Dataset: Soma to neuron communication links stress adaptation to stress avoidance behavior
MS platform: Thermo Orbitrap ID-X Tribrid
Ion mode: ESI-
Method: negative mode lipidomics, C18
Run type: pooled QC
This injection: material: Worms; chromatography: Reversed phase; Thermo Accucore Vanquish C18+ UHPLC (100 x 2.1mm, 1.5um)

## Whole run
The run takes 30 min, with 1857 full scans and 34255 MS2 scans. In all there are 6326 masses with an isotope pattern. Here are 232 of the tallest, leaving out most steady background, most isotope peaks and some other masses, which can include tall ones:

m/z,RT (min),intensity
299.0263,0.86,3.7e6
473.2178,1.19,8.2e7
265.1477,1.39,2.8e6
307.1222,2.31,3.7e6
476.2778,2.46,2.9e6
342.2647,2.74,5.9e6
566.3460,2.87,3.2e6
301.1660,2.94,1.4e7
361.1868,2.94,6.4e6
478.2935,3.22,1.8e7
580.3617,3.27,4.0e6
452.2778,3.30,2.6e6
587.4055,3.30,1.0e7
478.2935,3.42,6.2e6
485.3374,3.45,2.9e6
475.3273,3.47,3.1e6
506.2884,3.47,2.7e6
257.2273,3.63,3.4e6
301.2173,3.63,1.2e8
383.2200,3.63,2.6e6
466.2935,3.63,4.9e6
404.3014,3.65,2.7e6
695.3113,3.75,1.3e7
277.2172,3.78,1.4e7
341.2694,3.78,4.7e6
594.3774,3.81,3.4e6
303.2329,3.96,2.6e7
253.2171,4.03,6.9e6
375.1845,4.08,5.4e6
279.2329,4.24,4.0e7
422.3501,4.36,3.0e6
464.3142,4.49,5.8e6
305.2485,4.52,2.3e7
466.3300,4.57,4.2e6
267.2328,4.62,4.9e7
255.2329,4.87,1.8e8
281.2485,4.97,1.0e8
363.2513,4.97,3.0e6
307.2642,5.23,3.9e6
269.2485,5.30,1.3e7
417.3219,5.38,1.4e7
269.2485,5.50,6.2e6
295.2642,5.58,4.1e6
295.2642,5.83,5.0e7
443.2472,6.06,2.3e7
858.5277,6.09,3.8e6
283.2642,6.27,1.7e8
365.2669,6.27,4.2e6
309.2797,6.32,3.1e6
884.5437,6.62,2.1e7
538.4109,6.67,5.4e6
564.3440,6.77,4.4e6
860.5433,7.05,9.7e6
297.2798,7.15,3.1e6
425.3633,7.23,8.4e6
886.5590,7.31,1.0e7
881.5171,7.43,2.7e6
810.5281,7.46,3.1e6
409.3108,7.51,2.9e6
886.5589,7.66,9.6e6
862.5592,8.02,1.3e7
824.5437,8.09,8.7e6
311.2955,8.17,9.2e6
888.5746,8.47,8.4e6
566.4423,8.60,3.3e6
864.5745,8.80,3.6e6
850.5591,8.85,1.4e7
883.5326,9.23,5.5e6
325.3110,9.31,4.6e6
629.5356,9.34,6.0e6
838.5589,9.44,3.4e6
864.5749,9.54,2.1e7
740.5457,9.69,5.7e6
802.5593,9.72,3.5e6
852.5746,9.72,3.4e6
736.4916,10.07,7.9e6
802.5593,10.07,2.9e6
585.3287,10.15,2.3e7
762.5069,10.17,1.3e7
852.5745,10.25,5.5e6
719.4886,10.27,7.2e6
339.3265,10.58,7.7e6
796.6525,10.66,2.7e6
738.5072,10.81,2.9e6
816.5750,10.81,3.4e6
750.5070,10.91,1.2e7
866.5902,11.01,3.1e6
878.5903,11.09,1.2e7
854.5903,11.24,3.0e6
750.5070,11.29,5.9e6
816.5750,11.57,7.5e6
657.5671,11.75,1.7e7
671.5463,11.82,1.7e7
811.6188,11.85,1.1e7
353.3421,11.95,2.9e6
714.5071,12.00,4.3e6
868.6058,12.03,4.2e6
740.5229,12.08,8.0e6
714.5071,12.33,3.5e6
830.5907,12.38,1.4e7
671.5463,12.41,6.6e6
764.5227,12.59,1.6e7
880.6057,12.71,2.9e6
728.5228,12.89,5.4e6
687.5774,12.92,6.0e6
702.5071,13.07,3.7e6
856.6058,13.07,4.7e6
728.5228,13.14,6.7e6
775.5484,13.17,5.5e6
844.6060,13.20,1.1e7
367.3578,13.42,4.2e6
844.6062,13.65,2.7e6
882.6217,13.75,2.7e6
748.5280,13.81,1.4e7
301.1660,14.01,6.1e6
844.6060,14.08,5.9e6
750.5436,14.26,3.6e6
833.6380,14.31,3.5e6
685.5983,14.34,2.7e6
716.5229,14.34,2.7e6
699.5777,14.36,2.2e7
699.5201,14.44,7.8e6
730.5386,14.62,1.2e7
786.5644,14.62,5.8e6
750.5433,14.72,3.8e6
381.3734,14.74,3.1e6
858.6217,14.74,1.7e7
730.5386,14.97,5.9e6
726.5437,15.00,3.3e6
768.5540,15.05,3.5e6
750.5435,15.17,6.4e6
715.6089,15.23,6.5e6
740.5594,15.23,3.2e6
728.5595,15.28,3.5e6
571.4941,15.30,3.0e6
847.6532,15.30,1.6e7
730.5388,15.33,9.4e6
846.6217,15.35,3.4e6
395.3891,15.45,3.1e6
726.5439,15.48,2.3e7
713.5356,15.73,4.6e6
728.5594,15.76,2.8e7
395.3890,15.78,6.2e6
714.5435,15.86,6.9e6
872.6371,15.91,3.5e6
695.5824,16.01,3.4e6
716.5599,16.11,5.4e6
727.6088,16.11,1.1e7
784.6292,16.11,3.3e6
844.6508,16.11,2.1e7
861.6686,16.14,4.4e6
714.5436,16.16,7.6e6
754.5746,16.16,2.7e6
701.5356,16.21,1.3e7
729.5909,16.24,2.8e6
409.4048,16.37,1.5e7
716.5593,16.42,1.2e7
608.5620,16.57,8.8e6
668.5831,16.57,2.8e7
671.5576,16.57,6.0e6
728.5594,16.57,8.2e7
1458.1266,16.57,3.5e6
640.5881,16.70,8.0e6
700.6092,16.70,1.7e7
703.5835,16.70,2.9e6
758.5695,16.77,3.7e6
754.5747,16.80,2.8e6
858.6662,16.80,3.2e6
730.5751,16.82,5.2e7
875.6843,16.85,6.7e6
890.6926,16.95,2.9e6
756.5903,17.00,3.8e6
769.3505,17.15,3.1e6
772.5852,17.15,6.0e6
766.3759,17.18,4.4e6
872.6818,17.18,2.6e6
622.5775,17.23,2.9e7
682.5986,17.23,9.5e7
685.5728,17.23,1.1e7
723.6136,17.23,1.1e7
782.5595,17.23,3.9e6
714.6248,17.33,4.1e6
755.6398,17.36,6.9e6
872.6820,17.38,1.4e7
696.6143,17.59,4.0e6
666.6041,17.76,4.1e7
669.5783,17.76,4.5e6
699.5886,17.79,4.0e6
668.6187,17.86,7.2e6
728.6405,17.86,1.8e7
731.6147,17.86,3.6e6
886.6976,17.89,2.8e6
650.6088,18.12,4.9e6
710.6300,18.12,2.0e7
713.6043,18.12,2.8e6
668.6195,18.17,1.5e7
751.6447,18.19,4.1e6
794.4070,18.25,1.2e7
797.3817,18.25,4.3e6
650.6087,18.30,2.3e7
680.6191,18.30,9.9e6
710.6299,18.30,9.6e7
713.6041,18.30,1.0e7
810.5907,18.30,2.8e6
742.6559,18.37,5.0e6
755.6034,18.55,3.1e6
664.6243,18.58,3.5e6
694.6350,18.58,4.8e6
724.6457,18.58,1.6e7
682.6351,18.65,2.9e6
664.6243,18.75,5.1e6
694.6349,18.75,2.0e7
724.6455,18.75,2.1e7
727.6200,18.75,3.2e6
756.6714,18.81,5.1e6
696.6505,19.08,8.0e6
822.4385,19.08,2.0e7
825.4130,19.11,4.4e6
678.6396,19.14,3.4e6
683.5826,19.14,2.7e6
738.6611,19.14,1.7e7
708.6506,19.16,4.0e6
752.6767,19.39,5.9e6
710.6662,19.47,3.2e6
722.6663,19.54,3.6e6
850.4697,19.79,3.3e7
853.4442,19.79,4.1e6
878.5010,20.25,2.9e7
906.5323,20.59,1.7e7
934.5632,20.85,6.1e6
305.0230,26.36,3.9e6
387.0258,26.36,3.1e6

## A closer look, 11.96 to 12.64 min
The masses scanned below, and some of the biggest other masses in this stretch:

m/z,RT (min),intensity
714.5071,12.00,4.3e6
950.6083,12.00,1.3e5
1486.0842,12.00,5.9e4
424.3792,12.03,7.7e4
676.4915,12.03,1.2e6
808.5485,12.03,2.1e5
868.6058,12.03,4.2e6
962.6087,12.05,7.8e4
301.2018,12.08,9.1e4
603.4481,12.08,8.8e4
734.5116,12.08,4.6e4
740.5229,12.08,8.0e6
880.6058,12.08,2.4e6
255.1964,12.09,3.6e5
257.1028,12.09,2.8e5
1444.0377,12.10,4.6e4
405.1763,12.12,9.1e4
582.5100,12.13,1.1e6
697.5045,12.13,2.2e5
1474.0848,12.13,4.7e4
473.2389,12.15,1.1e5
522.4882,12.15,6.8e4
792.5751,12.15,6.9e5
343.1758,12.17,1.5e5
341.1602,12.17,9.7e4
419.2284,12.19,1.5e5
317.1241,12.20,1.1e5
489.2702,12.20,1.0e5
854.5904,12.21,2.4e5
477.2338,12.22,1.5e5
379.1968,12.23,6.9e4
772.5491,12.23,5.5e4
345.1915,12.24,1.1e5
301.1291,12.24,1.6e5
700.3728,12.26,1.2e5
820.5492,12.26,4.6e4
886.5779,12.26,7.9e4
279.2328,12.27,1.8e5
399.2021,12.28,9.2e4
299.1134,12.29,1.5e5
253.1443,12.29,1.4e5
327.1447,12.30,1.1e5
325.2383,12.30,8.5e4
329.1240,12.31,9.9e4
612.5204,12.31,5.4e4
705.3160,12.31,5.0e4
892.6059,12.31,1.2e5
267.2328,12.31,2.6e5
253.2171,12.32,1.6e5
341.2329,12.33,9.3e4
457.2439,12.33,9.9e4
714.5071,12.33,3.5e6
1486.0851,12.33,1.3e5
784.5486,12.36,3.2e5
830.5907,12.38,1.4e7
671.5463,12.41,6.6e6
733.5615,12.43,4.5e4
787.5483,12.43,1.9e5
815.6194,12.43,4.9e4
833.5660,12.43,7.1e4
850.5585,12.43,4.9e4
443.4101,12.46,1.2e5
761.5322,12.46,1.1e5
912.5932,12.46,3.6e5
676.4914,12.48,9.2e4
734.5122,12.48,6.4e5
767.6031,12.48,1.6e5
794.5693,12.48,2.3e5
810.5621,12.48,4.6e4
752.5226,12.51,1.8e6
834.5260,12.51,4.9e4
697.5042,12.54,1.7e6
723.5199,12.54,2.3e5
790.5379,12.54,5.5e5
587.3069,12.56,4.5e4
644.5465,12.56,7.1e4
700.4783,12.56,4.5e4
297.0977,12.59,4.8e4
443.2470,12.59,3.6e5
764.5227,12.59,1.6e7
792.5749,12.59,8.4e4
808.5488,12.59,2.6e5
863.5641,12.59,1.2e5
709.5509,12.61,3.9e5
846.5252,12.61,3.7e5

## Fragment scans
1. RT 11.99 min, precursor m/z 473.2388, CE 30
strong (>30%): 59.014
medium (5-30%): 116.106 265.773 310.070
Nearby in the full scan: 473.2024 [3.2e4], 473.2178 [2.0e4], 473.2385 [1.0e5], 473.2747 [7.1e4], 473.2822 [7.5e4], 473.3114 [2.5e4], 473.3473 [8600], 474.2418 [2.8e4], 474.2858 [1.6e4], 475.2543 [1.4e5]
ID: Tentative composition C23H37O10-. A better scan would help confirm this. The spectrum may be mixed.
Annotated peaks: 59.014 C2H3O2-

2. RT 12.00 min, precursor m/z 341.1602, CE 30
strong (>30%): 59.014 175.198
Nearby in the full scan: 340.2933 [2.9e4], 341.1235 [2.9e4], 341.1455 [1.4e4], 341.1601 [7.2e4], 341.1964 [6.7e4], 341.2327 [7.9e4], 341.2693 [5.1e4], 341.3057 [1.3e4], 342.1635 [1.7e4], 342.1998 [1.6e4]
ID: Ion formula C17H25O7-; adduct and structure open. A better scan would help confirm this. The spectrum may be mixed.
Annotated peaks: 59.014 C2H3O2-

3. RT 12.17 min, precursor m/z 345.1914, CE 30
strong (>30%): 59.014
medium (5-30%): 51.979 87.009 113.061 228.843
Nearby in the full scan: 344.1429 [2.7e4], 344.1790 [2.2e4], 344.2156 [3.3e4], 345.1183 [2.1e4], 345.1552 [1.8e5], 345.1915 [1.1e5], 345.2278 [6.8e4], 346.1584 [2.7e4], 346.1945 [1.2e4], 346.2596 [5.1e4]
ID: Tentative composition C17H29O7-. The spectrum may be mixed.
Annotated peaks: 113.061 C6H9O2- | 87.009 C3H3O3- | 59.014 C2H3O2-

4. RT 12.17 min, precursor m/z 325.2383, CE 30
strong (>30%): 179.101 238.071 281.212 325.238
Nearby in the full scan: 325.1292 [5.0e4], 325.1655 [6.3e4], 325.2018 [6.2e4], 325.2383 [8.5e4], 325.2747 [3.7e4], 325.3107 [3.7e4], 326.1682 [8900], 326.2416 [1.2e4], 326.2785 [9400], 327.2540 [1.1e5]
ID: Tentative composition C19H33O4-. The spectrum may be mixed.

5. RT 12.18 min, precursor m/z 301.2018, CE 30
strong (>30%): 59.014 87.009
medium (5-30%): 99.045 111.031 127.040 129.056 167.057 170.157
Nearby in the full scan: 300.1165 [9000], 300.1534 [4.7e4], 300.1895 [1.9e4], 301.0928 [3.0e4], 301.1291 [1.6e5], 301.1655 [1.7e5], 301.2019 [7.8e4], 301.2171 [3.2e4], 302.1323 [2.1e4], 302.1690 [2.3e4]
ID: Tentative formulas, best first: C16H29O5-, score 0.94. Assuming C16H29O5-: assigned product ions: 129.056 C6H9O3-, 127.040 C6H7O3-, 99.045 C5H7O2-, 87.009 C3H3O3-, 59.014 C2H3O2-. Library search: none. The spectrum may be mixed.

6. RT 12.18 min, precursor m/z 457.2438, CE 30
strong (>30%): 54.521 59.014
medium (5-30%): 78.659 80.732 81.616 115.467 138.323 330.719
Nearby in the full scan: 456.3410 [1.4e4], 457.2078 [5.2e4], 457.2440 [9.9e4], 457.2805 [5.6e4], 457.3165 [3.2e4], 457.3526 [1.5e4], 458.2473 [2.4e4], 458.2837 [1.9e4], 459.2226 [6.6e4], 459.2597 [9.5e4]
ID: Tentative composition C23H37O9-. A better scan would help confirm this. Some main peaks are unassigned, so the spectrum may be mixed. The spectrum may be mixed.

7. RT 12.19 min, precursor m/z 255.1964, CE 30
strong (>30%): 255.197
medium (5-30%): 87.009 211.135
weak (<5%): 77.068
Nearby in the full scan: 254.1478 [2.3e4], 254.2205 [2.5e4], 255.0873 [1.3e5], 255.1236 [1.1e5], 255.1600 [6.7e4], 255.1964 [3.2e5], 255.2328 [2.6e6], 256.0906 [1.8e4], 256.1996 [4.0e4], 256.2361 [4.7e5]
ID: Tentative composition C15H27O3-. A better scan would help confirm this. The spectrum may be mixed.

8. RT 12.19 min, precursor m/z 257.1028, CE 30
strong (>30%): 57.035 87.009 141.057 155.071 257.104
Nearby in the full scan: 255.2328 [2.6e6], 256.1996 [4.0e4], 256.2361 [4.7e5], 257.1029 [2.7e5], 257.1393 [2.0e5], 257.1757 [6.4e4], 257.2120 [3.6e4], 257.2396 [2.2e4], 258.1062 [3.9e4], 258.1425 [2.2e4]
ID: Ion formula C12H17O6-; adduct and structure open. The spectrum may be mixed.
Candidates for C11H16O4 [M+HCOO]-, with the chance of each: depudecin, C=CC(O)C1OC1C=CC1OC1C(C)O 26% | other 74%
Annotated peaks: 257.104 C12H17O6- precursor | 155.071 C8H11O3- | 87.009 C3H3O3- | 57.035 C3H5O-

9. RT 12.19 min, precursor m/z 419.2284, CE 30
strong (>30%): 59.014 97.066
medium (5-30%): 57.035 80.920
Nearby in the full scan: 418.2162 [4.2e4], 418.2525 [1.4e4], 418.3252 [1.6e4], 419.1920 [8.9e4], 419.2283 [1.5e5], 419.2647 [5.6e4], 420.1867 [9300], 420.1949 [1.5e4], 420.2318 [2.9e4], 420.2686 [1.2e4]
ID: Tentative composition C20H35O9-.
Annotated peaks: 97.066 C6H9O- | 59.014 C2H3O2- | 57.035 C3H5O-

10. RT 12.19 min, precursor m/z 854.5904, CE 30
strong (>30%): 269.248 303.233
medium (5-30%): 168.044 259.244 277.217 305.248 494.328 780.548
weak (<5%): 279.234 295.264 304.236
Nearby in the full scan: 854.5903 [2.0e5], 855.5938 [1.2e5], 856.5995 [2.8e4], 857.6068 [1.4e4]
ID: Likely formula C45H82NO8P ([M+CH3COO]-, ion C47H85NO10P-). Class: Glycerophospholipids.
Annotated peaks: 305.248 C20H33O2- | 303.233 C20H31O2- | 295.264 C19H35O2- | 277.217 C18H29O2- | 269.248 C17H33O2- | 168.044 C4H11NO4P-

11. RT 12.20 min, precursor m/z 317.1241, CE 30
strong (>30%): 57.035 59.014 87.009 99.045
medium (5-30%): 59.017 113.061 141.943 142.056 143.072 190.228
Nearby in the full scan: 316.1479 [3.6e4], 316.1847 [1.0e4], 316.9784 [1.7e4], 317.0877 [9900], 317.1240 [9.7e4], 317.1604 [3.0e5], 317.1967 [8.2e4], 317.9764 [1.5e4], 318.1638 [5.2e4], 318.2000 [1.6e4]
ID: Tentative composition C14H21O8-. The spectrum may be mixed.
Annotated peaks: 113.061 C6H9O2- | 99.045 C5H7O2- | 87.009 C3H3O3- | 59.014 C2H3O2- | 57.035 C3H5O-

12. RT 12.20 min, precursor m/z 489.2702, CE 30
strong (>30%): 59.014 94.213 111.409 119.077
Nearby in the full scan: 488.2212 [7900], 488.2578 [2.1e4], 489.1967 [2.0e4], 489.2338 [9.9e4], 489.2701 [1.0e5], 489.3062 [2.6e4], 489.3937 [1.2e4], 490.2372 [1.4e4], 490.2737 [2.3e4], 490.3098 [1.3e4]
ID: Tentative composition C24H41O10-. A better scan would help confirm this. The spectrum may be mixed.

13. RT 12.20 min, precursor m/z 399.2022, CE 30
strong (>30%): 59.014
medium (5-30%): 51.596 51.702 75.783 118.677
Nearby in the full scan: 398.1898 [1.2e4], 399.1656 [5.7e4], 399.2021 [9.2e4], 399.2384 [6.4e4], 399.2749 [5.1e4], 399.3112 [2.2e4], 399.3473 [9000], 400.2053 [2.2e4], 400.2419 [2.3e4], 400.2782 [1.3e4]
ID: Tentative composition C20H31O8-. A better scan would help confirm this. The spectrum may be mixed.
Annotated peaks: 59.014 C2H3O2-

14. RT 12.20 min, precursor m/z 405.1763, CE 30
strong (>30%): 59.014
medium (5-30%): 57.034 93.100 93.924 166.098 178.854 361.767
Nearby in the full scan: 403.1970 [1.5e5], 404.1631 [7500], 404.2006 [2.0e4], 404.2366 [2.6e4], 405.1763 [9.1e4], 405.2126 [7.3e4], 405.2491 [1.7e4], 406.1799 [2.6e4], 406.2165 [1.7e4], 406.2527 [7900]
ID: Tentative composition C18H29O10-.
Annotated peaks: 59.014 C2H3O2- | 57.034 C3H5O-

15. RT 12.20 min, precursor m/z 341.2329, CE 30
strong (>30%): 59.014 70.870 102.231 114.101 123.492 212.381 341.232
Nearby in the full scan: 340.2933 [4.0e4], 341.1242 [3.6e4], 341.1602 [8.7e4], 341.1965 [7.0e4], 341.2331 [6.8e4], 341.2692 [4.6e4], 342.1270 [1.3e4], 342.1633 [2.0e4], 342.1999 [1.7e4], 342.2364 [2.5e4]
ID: Ion formula C19H33O5-; adduct and structure open. A better scan would help confirm this. The spectrum may be mixed.

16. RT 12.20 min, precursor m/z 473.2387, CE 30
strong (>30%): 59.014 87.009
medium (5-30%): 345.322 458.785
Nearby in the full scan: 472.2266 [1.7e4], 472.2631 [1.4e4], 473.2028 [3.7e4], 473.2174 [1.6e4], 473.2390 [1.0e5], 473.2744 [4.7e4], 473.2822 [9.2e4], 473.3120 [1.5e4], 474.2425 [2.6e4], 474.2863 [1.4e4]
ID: Tentative composition C23H37O10-. The spectrum may be mixed.
Annotated peaks: 87.009 C3H3O3- | 59.014 C2H3O2-

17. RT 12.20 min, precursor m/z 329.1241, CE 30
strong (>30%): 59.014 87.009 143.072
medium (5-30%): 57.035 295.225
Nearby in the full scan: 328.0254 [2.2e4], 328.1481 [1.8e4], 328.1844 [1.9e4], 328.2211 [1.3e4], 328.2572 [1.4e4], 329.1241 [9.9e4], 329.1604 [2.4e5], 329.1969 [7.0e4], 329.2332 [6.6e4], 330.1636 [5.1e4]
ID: Tentative composition C15H21O8-. The spectrum may be mixed.
Annotated peaks: 143.072 C7H11O3- | 87.009 C3H3O3- | 59.014 C2H3O2- | 57.035 C3H5O-

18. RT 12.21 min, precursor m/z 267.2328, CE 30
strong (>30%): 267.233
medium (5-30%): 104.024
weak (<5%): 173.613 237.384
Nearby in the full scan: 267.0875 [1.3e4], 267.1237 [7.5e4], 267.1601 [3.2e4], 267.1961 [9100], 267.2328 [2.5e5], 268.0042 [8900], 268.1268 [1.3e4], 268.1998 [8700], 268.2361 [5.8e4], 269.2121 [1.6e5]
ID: Tentative composition C17H31O2-. This ion alone may not settle the call.

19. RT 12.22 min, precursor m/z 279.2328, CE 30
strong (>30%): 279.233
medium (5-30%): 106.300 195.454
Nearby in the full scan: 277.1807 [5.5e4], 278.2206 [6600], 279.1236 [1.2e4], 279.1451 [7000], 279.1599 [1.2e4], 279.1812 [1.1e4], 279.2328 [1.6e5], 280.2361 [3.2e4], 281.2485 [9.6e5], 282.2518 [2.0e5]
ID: Ion formula C18H31O2-; adduct and structure open. May be an in-source fragment.

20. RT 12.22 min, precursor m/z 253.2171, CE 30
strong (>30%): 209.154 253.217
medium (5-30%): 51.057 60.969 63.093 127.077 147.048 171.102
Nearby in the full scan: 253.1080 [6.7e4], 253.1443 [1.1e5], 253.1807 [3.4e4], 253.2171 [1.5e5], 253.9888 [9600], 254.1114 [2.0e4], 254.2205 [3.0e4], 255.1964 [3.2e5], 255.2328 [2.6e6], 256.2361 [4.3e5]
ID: Tentative composition C16H29O2-. May be an in-source fragment. The spectrum may be mixed.
Annotated peaks: 253.217 C16H29O2- precursor | 209.154 C13H21O2- (loss of C3H8) | 127.077 C7H11O2-

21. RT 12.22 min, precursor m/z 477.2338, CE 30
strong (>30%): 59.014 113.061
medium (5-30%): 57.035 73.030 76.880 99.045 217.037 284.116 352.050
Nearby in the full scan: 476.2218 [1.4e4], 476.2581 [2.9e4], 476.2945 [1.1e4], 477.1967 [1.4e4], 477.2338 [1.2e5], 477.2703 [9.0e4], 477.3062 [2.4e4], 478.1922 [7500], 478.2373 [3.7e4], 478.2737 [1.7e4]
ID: Tentative composition C22H37O11-. The spectrum may be mixed.
Annotated peaks: 113.061 C6H9O2- | 99.045 C5H7O2- | 73.030 C3H5O2- | 59.014 C2H3O2- | 57.035 C3H5O-

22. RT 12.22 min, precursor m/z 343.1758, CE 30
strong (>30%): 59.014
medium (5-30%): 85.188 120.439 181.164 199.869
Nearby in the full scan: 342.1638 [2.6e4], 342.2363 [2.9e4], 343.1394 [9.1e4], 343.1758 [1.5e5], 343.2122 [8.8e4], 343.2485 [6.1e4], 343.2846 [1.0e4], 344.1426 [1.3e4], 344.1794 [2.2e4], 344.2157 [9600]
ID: Ion formula C17H27O7-; adduct and structure open. The spectrum may be mixed.
Annotated peaks: 59.014 C2H3O2-

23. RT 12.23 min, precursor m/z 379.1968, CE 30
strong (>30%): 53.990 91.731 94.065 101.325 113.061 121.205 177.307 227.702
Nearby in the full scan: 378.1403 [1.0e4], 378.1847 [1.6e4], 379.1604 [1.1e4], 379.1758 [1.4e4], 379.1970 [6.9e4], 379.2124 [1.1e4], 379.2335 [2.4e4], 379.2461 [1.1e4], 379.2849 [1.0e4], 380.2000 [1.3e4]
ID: Tentative composition C17H31O9-. Some main peaks are unassigned, so the spectrum may be mixed. The spectrum may be mixed.

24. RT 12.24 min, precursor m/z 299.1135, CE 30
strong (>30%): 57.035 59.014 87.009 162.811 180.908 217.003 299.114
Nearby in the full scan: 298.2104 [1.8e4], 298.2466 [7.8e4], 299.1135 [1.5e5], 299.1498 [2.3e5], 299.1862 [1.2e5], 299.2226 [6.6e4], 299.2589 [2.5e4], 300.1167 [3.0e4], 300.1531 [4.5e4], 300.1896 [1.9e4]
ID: Tentative composition C14H19O7-. The spectrum may be mixed.
Annotated peaks: 299.114 C14H19O7- precursor | 87.009 C3H3O3- | 59.014 C2H3O2- | 57.035 C3H5O-

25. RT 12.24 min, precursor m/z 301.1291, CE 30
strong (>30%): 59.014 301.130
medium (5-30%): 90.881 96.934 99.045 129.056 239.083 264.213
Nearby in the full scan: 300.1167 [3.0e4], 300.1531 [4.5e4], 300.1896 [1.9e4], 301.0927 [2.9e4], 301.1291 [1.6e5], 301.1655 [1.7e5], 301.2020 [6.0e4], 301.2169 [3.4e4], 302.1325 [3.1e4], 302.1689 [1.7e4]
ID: Ion formula C14H21O7-; adduct and structure open. A better scan would help confirm this. The spectrum may be mixed.
Annotated peaks: 301.130 C14H21O7- precursor | 129.056 C6H9O3- | 99.045 C5H7O2- | 59.014 C2H3O2-

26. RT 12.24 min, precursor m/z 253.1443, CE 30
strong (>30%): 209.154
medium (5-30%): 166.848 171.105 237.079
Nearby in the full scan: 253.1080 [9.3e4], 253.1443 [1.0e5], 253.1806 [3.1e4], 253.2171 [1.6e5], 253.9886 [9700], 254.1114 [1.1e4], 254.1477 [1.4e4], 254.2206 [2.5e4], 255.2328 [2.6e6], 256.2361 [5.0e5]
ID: Likely formula C14H22O4 ([M-H]-, ion C14H21O4-). The spectrum may be mixed.
Candidates for C14H22O4 [M-H]-, with the chance of each: C=C1C(=O)OC(CCCCCCCC)C1C(=O)O 26% | 4-methyl-2-octyl-5-oxo-2H-furan-3-carboxylic acid, CCCCCCCCC1OC(=O)C(C)=C1C(=O)O 4% | other 70%
Annotated peaks: 209.154 C13H21O2- (loss of CO2)

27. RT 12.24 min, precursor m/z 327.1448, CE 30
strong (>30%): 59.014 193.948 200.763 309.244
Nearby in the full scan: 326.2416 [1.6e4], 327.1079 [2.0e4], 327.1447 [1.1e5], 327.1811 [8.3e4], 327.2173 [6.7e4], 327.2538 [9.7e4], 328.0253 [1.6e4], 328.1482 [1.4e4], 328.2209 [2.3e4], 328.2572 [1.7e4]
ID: Tentative composition C16H23O7-. A better scan would help confirm this. The spectrum may be mixed.

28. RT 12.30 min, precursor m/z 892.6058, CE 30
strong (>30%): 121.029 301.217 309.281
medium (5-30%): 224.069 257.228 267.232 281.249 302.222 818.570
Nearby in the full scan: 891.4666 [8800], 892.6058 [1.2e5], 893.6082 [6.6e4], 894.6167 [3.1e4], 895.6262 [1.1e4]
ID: PC 20:1_20:5, C48H84NO8P, [M+CH3COO]-; phosphatidylcholine by its class-specific fragments.
Annotated peaks: 818.570 C47H81NO8P- (loss of C3H6O2) | 301.217 C20H29O2- | 281.249 C18H33O2- | 267.232 C17H31O2- | 257.228 C19H29- | 224.069 C7H15NO5P- | 121.029 C7H5O2-

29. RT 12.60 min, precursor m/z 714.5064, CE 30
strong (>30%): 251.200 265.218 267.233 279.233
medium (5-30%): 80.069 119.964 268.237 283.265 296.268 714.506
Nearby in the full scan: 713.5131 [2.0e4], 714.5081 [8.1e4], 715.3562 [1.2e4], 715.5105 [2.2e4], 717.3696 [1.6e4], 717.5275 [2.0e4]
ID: Likely formula C39H74NO8P ([M-H]-, ion C39H73NO8P-). Class: Glycerophospholipids.
Annotated peaks: 714.506 C39H73NO8P- precursor | 279.233 C18H31O2- | 267.233 C17H31O2-

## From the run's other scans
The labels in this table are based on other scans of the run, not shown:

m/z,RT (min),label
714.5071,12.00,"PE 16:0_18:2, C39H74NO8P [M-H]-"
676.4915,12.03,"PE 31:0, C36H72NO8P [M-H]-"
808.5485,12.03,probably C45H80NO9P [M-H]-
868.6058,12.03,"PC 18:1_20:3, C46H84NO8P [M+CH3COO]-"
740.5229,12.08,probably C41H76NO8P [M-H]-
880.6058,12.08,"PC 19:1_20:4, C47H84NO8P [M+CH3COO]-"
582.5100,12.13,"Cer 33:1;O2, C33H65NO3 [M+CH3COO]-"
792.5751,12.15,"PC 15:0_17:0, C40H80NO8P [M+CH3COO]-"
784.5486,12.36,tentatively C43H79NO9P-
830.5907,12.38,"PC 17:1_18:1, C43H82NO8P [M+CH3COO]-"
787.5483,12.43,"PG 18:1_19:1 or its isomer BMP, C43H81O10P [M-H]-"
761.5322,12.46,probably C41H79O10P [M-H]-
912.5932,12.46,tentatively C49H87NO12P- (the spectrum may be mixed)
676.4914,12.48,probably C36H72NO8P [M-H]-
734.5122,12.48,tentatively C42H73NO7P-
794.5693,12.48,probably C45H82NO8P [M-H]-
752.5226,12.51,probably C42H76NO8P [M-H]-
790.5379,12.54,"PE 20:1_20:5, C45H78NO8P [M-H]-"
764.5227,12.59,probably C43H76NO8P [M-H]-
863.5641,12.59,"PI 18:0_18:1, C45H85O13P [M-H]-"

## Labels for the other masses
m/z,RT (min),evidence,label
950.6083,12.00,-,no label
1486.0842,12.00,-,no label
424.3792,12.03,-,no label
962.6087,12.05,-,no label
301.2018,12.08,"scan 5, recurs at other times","no label (perhaps background, or a peak's tail)"
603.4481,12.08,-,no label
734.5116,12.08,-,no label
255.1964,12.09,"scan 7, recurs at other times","tentatively C15H27O3- (the spectrum may be mixed) (perhaps background, or a peak's tail)"
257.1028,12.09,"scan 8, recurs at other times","C12H17O6- (the spectrum may be mixed) (perhaps background, or a peak's tail)"
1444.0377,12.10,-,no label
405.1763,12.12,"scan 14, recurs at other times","tentatively C18H29O10- (perhaps background, or a peak's tail)"
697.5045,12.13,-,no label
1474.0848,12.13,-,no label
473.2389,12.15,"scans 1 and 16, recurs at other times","tentatively C23H37O10- (the spectrum may be mixed) (perhaps background, or a peak's tail)"
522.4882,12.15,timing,probably [M-H]- of the molecule that gives 582.5100 (Cer 33:1;O2)
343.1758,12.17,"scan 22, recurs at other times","C17H27O7- (the spectrum may be mixed) (perhaps background, or a peak's tail)"
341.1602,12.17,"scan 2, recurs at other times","probably C17H25O7- (the spectrum may be mixed) (perhaps background, or a peak's tail)"
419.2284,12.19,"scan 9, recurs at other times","tentatively C20H35O9- (perhaps background, or a peak's tail)"
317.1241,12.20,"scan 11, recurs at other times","tentatively C14H21O8- (the spectrum may be mixed) (perhaps background, or a peak's tail)"
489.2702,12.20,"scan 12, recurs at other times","tentatively C24H41O10- (the spectrum may be mixed) (perhaps background, or a peak's tail)"
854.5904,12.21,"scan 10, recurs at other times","probably C45H82NO8P [M+CH3COO]- (perhaps background, or a peak's tail)"
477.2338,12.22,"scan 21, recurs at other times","tentatively C22H37O11- (the spectrum may be mixed) (perhaps background, or a peak's tail)"
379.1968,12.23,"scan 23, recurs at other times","tentatively C17H31O9- (the spectrum may be mixed) (perhaps background, or a peak's tail)"
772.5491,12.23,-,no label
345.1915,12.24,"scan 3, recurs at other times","tentatively C17H29O7- (the spectrum may be mixed) (perhaps background, or a peak's tail)"
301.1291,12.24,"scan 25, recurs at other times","probably C14H21O7- (the spectrum may be mixed) (perhaps background, or a peak's tail)"
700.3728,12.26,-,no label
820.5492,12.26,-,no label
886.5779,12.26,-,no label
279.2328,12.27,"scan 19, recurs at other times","probably C18H31O2- (perhaps background, or a peak's tail)"
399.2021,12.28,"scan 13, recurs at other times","tentatively C20H31O8- (the spectrum may be mixed) (perhaps background, or a peak's tail)"
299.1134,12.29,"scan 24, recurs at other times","tentatively C14H19O7- (the spectrum may be mixed) (perhaps background, or a peak's tail)"
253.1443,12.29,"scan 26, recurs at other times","probably C14H22O4 [M-H]- (the spectrum may be mixed) (perhaps background, or a peak's tail)"
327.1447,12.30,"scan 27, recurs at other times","tentatively C16H23O7- (the spectrum may be mixed) (perhaps background, or a peak's tail)"
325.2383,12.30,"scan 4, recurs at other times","tentatively C19H33O4- (the spectrum may be mixed) (perhaps background, or a peak's tail)"
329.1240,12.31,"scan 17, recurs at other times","tentatively C15H21O8- (the spectrum may be mixed) (perhaps background, or a peak's tail)"
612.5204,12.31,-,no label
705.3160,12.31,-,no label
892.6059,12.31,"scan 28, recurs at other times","PC 20:1_20:5, C48H84NO8P [M+CH3COO]- (perhaps background, or a peak's tail)"
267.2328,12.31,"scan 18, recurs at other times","tentatively C17H31O2- (perhaps background, or a peak's tail)"
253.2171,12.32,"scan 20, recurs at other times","tentatively C16H29O2- (the spectrum may be mixed) (perhaps background, or a peak's tail)"
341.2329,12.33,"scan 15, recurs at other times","probably C19H33O5- (the spectrum may be mixed) (perhaps background, or a peak's tail)"
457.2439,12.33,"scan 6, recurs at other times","tentatively C23H37O9- (the spectrum may be mixed) (perhaps background, or a peak's tail)"
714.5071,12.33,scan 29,probably C39H74NO8P [M-H]-
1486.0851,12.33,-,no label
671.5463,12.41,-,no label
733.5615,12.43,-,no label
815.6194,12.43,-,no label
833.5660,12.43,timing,probably [M+NO3]- of the molecule that gives 830.5907 (PC 17:1_18:1)
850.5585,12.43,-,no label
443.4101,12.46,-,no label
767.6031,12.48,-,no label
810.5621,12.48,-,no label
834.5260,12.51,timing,probably [M-H+CH3COONa]- of the molecule that gives 752.5226 (C42H76NO8P)
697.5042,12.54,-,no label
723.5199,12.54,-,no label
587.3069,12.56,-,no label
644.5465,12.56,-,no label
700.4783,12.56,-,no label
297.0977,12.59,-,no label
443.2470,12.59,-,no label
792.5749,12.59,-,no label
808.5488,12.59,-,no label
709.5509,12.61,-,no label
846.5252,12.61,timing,probably [M-H+CH3COONa]- of the molecule that gives 764.5227 (C43H76NO8P)

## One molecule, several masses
- At 12.13 min, 2 masses probably come from one molecule, Cer 33:1;O2 (C33H65NO3): 582.5100 [M+CH3COO]- and 522.4882 [M-H]-.
- At 12.38 min, 2 masses probably come from one molecule, PC 17:1_18:1 (C43H82NO8P): 830.5907 [M+CH3COO]- and 833.5660 [M+NO3]-.
- At 12.51 min, 2 masses probably come from one molecule, C42H76NO8P: 752.5226 [M-H]- and 834.5260 [M-H+CH3COONa]-.
- At 12.59 min, 2 masses probably come from one molecule, C43H76NO8P: 764.5227 [M-H]- and 846.5252 [M-H+CH3COONa]-.